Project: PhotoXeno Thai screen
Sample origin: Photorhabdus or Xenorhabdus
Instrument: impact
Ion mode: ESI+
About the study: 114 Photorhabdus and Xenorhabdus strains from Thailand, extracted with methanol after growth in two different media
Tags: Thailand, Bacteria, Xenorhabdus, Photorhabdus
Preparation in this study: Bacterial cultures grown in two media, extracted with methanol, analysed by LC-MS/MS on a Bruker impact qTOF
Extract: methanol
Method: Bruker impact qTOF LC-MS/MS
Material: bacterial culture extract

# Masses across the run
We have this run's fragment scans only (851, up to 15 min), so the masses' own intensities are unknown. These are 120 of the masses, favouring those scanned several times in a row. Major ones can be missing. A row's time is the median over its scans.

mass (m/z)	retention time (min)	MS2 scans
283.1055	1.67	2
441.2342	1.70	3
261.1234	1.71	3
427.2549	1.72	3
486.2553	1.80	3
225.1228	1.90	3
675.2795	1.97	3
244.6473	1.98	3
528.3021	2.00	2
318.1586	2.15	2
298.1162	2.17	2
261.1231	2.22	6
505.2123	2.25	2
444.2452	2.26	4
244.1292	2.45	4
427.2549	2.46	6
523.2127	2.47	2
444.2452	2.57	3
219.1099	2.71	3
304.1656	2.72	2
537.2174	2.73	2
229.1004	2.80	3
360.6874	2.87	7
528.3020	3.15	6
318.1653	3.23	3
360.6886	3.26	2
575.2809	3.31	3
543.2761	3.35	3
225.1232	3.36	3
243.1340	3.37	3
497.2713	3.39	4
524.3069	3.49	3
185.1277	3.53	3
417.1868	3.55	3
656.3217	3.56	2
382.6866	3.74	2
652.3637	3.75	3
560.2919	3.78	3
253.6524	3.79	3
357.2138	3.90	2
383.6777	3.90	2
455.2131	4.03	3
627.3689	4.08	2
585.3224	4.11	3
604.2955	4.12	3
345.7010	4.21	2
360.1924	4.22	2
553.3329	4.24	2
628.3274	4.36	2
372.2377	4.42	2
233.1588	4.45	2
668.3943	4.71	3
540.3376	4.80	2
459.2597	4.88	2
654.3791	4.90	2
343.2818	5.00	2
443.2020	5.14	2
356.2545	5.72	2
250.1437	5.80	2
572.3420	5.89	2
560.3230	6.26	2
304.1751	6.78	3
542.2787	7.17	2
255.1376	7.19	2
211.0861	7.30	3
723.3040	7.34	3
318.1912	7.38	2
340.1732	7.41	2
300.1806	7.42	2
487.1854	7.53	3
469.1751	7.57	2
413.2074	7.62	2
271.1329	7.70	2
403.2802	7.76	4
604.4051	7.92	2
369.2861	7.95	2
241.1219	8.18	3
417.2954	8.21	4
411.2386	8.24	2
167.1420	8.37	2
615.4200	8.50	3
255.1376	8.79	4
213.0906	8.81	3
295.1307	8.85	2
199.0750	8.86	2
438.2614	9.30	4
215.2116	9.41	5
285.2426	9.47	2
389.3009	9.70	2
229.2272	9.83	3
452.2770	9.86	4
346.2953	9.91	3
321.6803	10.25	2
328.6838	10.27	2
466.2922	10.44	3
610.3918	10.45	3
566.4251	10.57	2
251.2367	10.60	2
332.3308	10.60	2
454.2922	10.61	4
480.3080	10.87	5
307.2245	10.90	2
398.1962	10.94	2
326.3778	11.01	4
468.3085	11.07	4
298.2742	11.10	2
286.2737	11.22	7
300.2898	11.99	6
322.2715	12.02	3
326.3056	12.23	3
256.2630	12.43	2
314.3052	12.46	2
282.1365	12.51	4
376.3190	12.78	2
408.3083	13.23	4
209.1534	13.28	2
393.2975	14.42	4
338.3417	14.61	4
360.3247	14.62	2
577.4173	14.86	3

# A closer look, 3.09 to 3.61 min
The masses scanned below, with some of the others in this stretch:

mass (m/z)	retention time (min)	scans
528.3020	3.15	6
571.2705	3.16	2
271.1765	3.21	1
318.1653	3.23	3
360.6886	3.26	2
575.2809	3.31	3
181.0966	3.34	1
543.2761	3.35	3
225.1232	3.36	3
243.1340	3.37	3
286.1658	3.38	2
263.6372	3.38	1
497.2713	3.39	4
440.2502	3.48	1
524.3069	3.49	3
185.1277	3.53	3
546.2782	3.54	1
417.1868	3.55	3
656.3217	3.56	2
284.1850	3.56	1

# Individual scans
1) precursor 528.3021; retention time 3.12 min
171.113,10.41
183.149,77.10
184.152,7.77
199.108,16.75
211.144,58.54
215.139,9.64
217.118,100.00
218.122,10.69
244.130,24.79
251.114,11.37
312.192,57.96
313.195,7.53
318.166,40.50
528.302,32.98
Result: Ion C24H42N5O8+, likely [M+H]+ of C24H41N5O8; structure open. Likely class: Polypeptides.
Peak formulas, by exact mass:
m/z 171.113 C8H15N2O2+
m/z 183.149 C10H19N2O+
m/z 199.108 C9H15N2O3+
m/z 211.144 C11H19N2O2+
m/z 312.192 C15H26N3O4+
m/z 528.302 C24H42N5O8+ precursor
Candidates for C24H41N5O8 [M+H]+, with the chance of each:
CC(C)CC(NC(=O)C1CCCN1)C(=O)NC(C(=O)N1CCCC1C(=O)NC(C(=O)O)C(C)O)C(C)O (in silico) 0.13
CCC(C)C(NC(=O)C1CCCN1)C(=O)NC(C(=O)N1CCCC1C(=O)NC(C(=O)O)C(C)O)C(C)O (in silico) 0.05
other 0.82

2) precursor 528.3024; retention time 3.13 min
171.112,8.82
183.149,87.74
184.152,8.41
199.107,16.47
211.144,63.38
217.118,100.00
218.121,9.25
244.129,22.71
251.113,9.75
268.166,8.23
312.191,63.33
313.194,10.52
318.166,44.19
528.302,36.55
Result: Ion C24H42N5O8+, likely [M+H]+ of C24H41N5O8; structure open.
Peak formulas, by exact mass:
m/z 171.112 C8H15N2O2+
m/z 183.149 C10H19N2O+
m/z 199.107 C9H15N2O3+
m/z 312.191 C15H26N3O4+
m/z 528.302 C24H42N5O8+ precursor
Candidates for C24H41N5O8 [M+H]+, with the chance of each:
CC(C)CC(NC(=O)C1CCCN1)C(=O)NC(C(=O)N1CCCC1C(=O)NC(C(=O)O)C(C)O)C(C)O (in silico) 0.13
CCC(C)C(NC(=O)C1CCCN1)C(=O)NC(C(=O)N1CCCC1C(=O)NC(C(=O)O)C(C)O)C(C)O (in silico) 0.05
other 0.82

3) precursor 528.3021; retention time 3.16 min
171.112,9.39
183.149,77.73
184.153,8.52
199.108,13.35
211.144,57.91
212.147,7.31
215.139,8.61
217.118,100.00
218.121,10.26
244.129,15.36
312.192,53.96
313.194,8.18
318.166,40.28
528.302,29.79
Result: Ion C24H42N5O8+, likely [M+H]+ of C24H41N5O8; structure open.
Peak formulas, by exact mass:
m/z 171.112 C8H15N2O2+
m/z 183.149 C10H19N2O+
m/z 199.108 C9H15N2O3+
m/z 211.144 C11H19N2O2+
m/z 312.192 C15H26N3O4+
m/z 528.302 C24H42N5O8+ precursor
Candidates for C24H41N5O8 [M+H]+, with the chance of each:
CC(C)CC(NC(=O)C1CCCN1)C(=O)NC(C(=O)N1CCCC1C(=O)NC(C(=O)O)C(C)O)C(C)O (in silico) 0.13
CCC(C)C(NC(=O)C1CCCN1)C(=O)NC(C(=O)N1CCCC1C(=O)NC(C(=O)O)C(C)O)C(C)O (in silico) 0.05
other 0.82

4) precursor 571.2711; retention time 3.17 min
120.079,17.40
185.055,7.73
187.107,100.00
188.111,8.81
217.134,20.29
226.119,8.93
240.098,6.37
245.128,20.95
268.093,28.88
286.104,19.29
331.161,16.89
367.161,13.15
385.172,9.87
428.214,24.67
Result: Ion C24H39N6O10+, likely [M+H]+ of C24H38N6O10; structure open. This scan alone may not settle the call.
Peak formulas, by exact mass:
m/z 187.107 C8H15N2O3+
m/z 217.134 C13H17N2O+

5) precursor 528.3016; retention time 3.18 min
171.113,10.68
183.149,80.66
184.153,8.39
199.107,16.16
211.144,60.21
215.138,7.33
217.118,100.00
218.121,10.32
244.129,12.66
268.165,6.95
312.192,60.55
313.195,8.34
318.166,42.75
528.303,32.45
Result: Ion C24H42N5O8+, likely [M+H]+ of C24H41N5O8; structure open. Likely class: Polypeptides.
Peak formulas, by exact mass:
m/z 171.113 C8H15N2O2+
m/z 183.149 C10H19N2O+
m/z 199.107 C9H15N2O3+
m/z 215.138 C10H19N2O3+
m/z 312.192 C15H26N3O4+
m/z 528.303 C24H42N5O8+ precursor
Candidates for C24H41N5O8 [M+H]+, with the chance of each:
CC(C)CC(NC(=O)C1CCCN1)C(=O)NC(C(=O)N1CCCC1C(=O)NC(C(=O)O)C(C)O)C(C)O (in silico) 0.13
CCC(C)C(NC(=O)C1CCCN1)C(=O)NC(C(=O)N1CCCC1C(=O)NC(C(=O)O)C(C)O)C(C)O (in silico) 0.05
other 0.82

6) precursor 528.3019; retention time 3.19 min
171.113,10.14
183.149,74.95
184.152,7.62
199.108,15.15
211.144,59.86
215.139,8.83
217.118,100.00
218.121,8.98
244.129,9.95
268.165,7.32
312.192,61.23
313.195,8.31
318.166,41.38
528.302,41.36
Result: Ion C24H42N5O8+, likely [M+H]+ of C24H41N5O8; structure open.
Peak formulas, by exact mass:
m/z 171.113 C8H15N2O2+
m/z 183.149 C10H19N2O+
m/z 199.108 C9H15N2O3+
m/z 211.144 C11H19N2O2+
m/z 215.139 C10H19N2O3+
m/z 312.192 C15H26N3O4+
m/z 528.302 C24H42N5O8+ precursor
Candidates for C24H41N5O8 [M+H]+, with the chance of each:
CC(C)CC(NC(=O)C1CCCN1)C(=O)NC(C(=O)N1CCCC1C(=O)NC(C(=O)O)C(C)O)C(C)O (in silico) 0.13
CCC(C)C(NC(=O)C1CCCN1)C(=O)NC(C(=O)N1CCCC1C(=O)NC(C(=O)O)C(C)O)C(C)O (in silico) 0.05
other 0.82

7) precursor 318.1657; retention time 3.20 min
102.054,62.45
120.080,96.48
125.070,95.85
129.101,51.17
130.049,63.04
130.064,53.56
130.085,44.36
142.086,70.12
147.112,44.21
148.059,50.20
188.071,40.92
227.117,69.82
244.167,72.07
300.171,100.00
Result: Tentative composition C13H24N3O6+.
Peak formulas, by exact mass:
m/z 102.054 C4H8NO2+
m/z 125.070 C6H9N2O+
m/z 129.101 C6H13N2O+
m/z 130.049 C5H8NO3+
m/z 130.064 C9H8N+
m/z 130.085 C6H12NO2+
m/z 142.086 C7H12NO2+
m/z 147.112 C6H15N2O2+
m/z 148.059 C5H10NO4+
m/z 188.071 C11H10NO2+
m/z 244.167 C11H22N3O3+

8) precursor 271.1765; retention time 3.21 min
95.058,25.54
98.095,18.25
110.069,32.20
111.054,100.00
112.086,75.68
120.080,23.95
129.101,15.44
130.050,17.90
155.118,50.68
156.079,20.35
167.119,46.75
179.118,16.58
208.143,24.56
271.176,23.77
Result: Tentative formulas, best first: C17H23N2O+ 0.50; C12H23N4O3+ 0.38. By mass alone: 98.095 C6H12N+.

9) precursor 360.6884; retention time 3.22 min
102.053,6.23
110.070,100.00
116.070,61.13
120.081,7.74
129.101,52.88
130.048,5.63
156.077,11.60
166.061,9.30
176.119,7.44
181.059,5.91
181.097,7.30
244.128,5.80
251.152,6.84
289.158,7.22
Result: By mass alone: 116.070 C5H10NO2+, 102.053 C4H8NO2+.

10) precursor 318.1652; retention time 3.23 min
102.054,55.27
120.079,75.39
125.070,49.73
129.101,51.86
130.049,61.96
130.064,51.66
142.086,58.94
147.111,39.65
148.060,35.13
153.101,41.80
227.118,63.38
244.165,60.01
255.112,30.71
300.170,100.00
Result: Tentative composition C13H24N3O6+.
Peak formulas, by exact mass:
m/z 102.054 C4H8NO2+
m/z 125.070 C6H9N2O+
m/z 129.101 C6H13N2O+
m/z 130.049 C5H8NO3+
m/z 130.064 C9H8N+
m/z 142.086 C7H12NO2+
m/z 147.111 C6H15N2O2+
m/z 148.060 C5H10NO4+
m/z 153.101 C8H13N2O+
m/z 244.165 C11H22N3O3+

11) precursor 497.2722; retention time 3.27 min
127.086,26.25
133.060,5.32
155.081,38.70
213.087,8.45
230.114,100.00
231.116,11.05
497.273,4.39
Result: Tentatively CCC(C)C(NC(=O)C1CCCN1C(=O)CN)C(=O)N1CCCC1C(=O)NC(CC(N)=O)C(=O)O or a related isomer (C22H36N6O7, [M+H]+). Likely class: Polypeptides.
Peak formulas, by exact mass:
m/z 127.086 C6H11N2O+
m/z 133.060 C4H9N2O3+
m/z 155.081 C7H11N2O2+
m/z 497.273 C22H37N6O7+ precursor

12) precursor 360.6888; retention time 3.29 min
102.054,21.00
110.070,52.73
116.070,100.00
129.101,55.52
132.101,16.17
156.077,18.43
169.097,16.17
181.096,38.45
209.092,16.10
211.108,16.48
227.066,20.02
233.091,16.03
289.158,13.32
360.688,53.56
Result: By mass alone: 116.070 C5H10NO2+, 102.054 C4H8NO2+.

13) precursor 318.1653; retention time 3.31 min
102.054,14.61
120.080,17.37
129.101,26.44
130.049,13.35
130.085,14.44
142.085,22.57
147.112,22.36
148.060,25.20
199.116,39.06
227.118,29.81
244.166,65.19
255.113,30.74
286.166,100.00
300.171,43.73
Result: Tentative composition C13H24N3O6+. The call may need more than this one scan.
Peak formulas, by exact mass:
m/z 102.054 C4H8NO2+
m/z 129.101 C6H13N2O+
m/z 130.049 C5H8NO3+
m/z 130.085 C6H12NO2+
m/z 142.085 C7H12NO2+
m/z 147.112 C6H15N2O2+
m/z 148.060 C5H10NO4+
m/z 244.166 C11H22N3O3+

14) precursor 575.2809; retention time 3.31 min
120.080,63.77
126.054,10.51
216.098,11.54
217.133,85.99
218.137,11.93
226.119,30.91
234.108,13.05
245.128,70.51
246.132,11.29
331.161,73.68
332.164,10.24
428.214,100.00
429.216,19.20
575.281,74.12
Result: Likely NC(=O)CCC(NC(=O)C1CCCN1C(=O)C1CCCN1C(=O)C(N)Cc1ccccc1)C(=O)NC(CO)C(=O)O or a close isomer (C27H38N6O8, [M+H]+). Likely class: Polypeptides.
Peak formulas, by exact mass:
m/z 126.054 C6H8NO2+
m/z 217.133 C13H17N2O+
m/z 575.281 C27H39N6O8+ precursor

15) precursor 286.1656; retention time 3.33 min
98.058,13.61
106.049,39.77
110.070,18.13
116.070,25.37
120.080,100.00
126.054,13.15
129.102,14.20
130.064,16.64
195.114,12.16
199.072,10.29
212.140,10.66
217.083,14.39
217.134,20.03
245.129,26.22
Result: By mass alone: 116.070 C5H10NO2+, 106.049 C3H8NO3+.

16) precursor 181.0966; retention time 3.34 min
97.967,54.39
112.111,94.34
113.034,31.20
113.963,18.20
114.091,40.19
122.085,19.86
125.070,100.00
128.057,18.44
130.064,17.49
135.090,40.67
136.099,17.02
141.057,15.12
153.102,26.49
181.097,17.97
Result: Tentative composition C9H13N2O2+.
Peak formulas, by exact mass:
m/z 113.034 C4H5N2O2+
m/z 114.091 C6H12NO+
m/z 125.070 C6H9N2O+
m/z 135.090 C8H11N2+
m/z 153.102 C8H13N2O+
m/z 181.097 C9H13N2O2+ precursor

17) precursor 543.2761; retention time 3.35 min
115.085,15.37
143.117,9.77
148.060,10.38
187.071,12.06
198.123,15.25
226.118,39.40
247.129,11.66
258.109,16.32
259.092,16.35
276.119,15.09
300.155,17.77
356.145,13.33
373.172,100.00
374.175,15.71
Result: Ion C23H39N6O9+, likely [M+H]+ of C23H38N6O9; structure open.
Peak formulas, by exact mass:
m/z 115.085 C5H11N2O+
m/z 143.117 C7H15N2O+
m/z 198.123 C9H16N3O2+

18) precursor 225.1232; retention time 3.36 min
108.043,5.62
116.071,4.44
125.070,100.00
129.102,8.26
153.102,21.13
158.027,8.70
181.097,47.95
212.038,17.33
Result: Ion formula C11H17N2O3+; adduct and structure open.
Peak formulas, by exact mass:
m/z 108.043 C6H6NO+
m/z 116.071 C5H10NO2+
m/z 125.070 C6H9N2O+
m/z 129.102 C6H13N2O+
m/z 153.102 C8H13N2O+
m/z 181.097 C9H13N2O2+

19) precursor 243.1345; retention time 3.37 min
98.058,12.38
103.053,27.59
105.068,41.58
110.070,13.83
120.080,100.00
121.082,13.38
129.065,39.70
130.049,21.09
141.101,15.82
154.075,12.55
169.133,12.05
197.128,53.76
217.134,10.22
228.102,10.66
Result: Ion C11H19N2O4+, likely [M+H]+ of C11H18N2O4; structure open.
Peak formulas, by exact mass:
m/z 98.058 C5H8NO+
m/z 103.053 C8H7+
m/z 105.068 C8H9+
m/z 129.065 C5H9N2O2+
m/z 130.049 C5H8NO3+
m/z 141.101 C7H13N2O+
m/z 169.133 C9H17N2O+
m/z 197.128 C10H17N2O2+

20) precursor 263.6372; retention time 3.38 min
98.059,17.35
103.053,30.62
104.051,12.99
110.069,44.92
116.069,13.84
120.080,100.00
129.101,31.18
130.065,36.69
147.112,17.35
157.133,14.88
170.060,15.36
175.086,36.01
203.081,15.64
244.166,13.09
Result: Unknown.

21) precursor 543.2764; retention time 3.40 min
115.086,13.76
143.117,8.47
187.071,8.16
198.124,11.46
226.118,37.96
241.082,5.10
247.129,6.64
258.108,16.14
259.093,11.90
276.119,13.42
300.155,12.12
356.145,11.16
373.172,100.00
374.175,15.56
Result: Ion C23H39N6O9+, likely [M+H]+ of C23H38N6O9; structure open.
Peak formulas, by exact mass:
m/z 115.086 C5H11N2O+
m/z 143.117 C7H15N2O+

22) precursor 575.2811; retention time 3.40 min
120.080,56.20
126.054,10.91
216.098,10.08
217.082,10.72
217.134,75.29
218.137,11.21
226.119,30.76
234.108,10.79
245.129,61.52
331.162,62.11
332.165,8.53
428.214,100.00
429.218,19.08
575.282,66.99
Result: Likely NC(=O)CCC(NC(=O)C1CCCN1C(=O)C1CCCN1C(=O)C(N)Cc1ccccc1)C(=O)NC(CO)C(=O)O or a close isomer (C27H38N6O8, [M+H]+). Likely class: Polypeptides.
Peak formulas, by exact mass:
m/z 126.054 C6H8NO2+
m/z 217.134 C13H17N2O+
m/z 575.282 C27H39N6O8+ precursor

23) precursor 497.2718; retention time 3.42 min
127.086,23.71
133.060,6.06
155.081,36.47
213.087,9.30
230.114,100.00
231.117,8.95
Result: Tentatively CCC(C)C(NC(=O)C1CCCN1C(=O)CN)C(=O)N1CCCC1C(=O)NC(CC(N)=O)C(=O)O or a related isomer (C22H36N6O7, [M+H]+). Likely class: Polypeptides.
Peak formulas, by exact mass:
m/z 127.086 C6H11N2O+
m/z 133.060 C4H9N2O3+
m/z 155.081 C7H11N2O2+

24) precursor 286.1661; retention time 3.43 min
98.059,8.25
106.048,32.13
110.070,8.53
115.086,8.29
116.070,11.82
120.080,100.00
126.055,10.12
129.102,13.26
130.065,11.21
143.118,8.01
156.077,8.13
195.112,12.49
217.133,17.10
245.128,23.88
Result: By mass alone: 116.070 C5H10NO2+, 115.086 C5H11N2O+, 106.048 C3H8NO3+.

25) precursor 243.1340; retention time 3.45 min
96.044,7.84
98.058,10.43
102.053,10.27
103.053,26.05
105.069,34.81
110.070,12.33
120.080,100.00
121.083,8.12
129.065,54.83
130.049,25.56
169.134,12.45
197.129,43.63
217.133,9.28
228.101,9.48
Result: Ion C11H19N2O4+, likely [M+H]+ of C11H18N2O4; structure open.
Peak formulas, by exact mass:
m/z 96.044 C5H6NO+
m/z 98.058 C5H8NO+
m/z 102.053 C4H8NO2+
m/z 103.053 C8H7+
m/z 105.069 C8H9+
m/z 129.065 C5H9N2O2+
m/z 130.049 C5H8NO3+
m/z 197.129 C10H17N2O2+

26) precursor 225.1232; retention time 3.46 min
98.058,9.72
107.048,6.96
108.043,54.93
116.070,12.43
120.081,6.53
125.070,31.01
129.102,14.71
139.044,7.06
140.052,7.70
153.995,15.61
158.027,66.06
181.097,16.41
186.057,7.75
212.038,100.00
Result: Tentative composition C11H17N2O3+. This scan alone may not settle the call. Much of the strong signal is not assigned to this ion.

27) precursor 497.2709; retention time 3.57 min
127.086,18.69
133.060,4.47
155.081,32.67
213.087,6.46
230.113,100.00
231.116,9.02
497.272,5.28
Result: Tentatively CCC(C)C(NC(=O)C1CCCN1C(=O)CN)C(=O)N1CCCC1C(=O)NC(CC(N)=O)C(=O)O or a related isomer (C22H36N6O7, [M+H]+). Likely class: Polypeptides.
Peak formulas, by exact mass:
m/z 127.086 C6H11N2O+
m/z 133.060 C4H9N2O3+
m/z 155.081 C7H11N2O2+
m/z 497.272 C22H37N6O7+ precursor

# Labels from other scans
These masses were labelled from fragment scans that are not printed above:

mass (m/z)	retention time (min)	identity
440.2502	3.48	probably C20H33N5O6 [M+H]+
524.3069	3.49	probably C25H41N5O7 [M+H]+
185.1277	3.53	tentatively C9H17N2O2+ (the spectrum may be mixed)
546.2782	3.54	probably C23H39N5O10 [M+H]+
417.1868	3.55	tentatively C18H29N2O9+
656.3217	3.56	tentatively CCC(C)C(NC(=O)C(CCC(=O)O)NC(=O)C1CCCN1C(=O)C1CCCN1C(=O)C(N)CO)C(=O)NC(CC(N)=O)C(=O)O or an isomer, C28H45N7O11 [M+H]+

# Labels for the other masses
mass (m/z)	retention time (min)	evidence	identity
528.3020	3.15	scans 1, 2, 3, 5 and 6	probably C24H41N5O8 [M+H]+
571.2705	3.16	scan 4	probably C24H38N6O10 [M+H]+
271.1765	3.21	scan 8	unknown
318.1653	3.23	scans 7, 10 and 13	tentatively C13H24N3O6+
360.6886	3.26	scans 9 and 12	unknown
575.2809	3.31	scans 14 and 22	likely NC(=O)CCC(NC(=O)C1CCCN1C(=O)C1CCCN1C(=O)C(N)Cc1ccccc1)C(=O)NC(CO)C(=O)O or an isomer, C27H38N6O8 [M+H]+
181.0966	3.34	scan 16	tentatively C9H13N2O2+
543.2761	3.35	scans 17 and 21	probably C23H38N6O9 [M+H]+
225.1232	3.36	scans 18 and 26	C11H17N2O3+
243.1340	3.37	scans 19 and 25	probably C11H18N2O4 [M+H]+
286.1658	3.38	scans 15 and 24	unknown
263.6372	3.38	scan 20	unknown
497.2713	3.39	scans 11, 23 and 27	tentatively CCC(C)C(NC(=O)C1CCCN1C(=O)CN)C(=O)N1CCCC1C(=O)NC(CC(N)=O)C(=O)O or an isomer, C22H36N6O7 [M+H]+
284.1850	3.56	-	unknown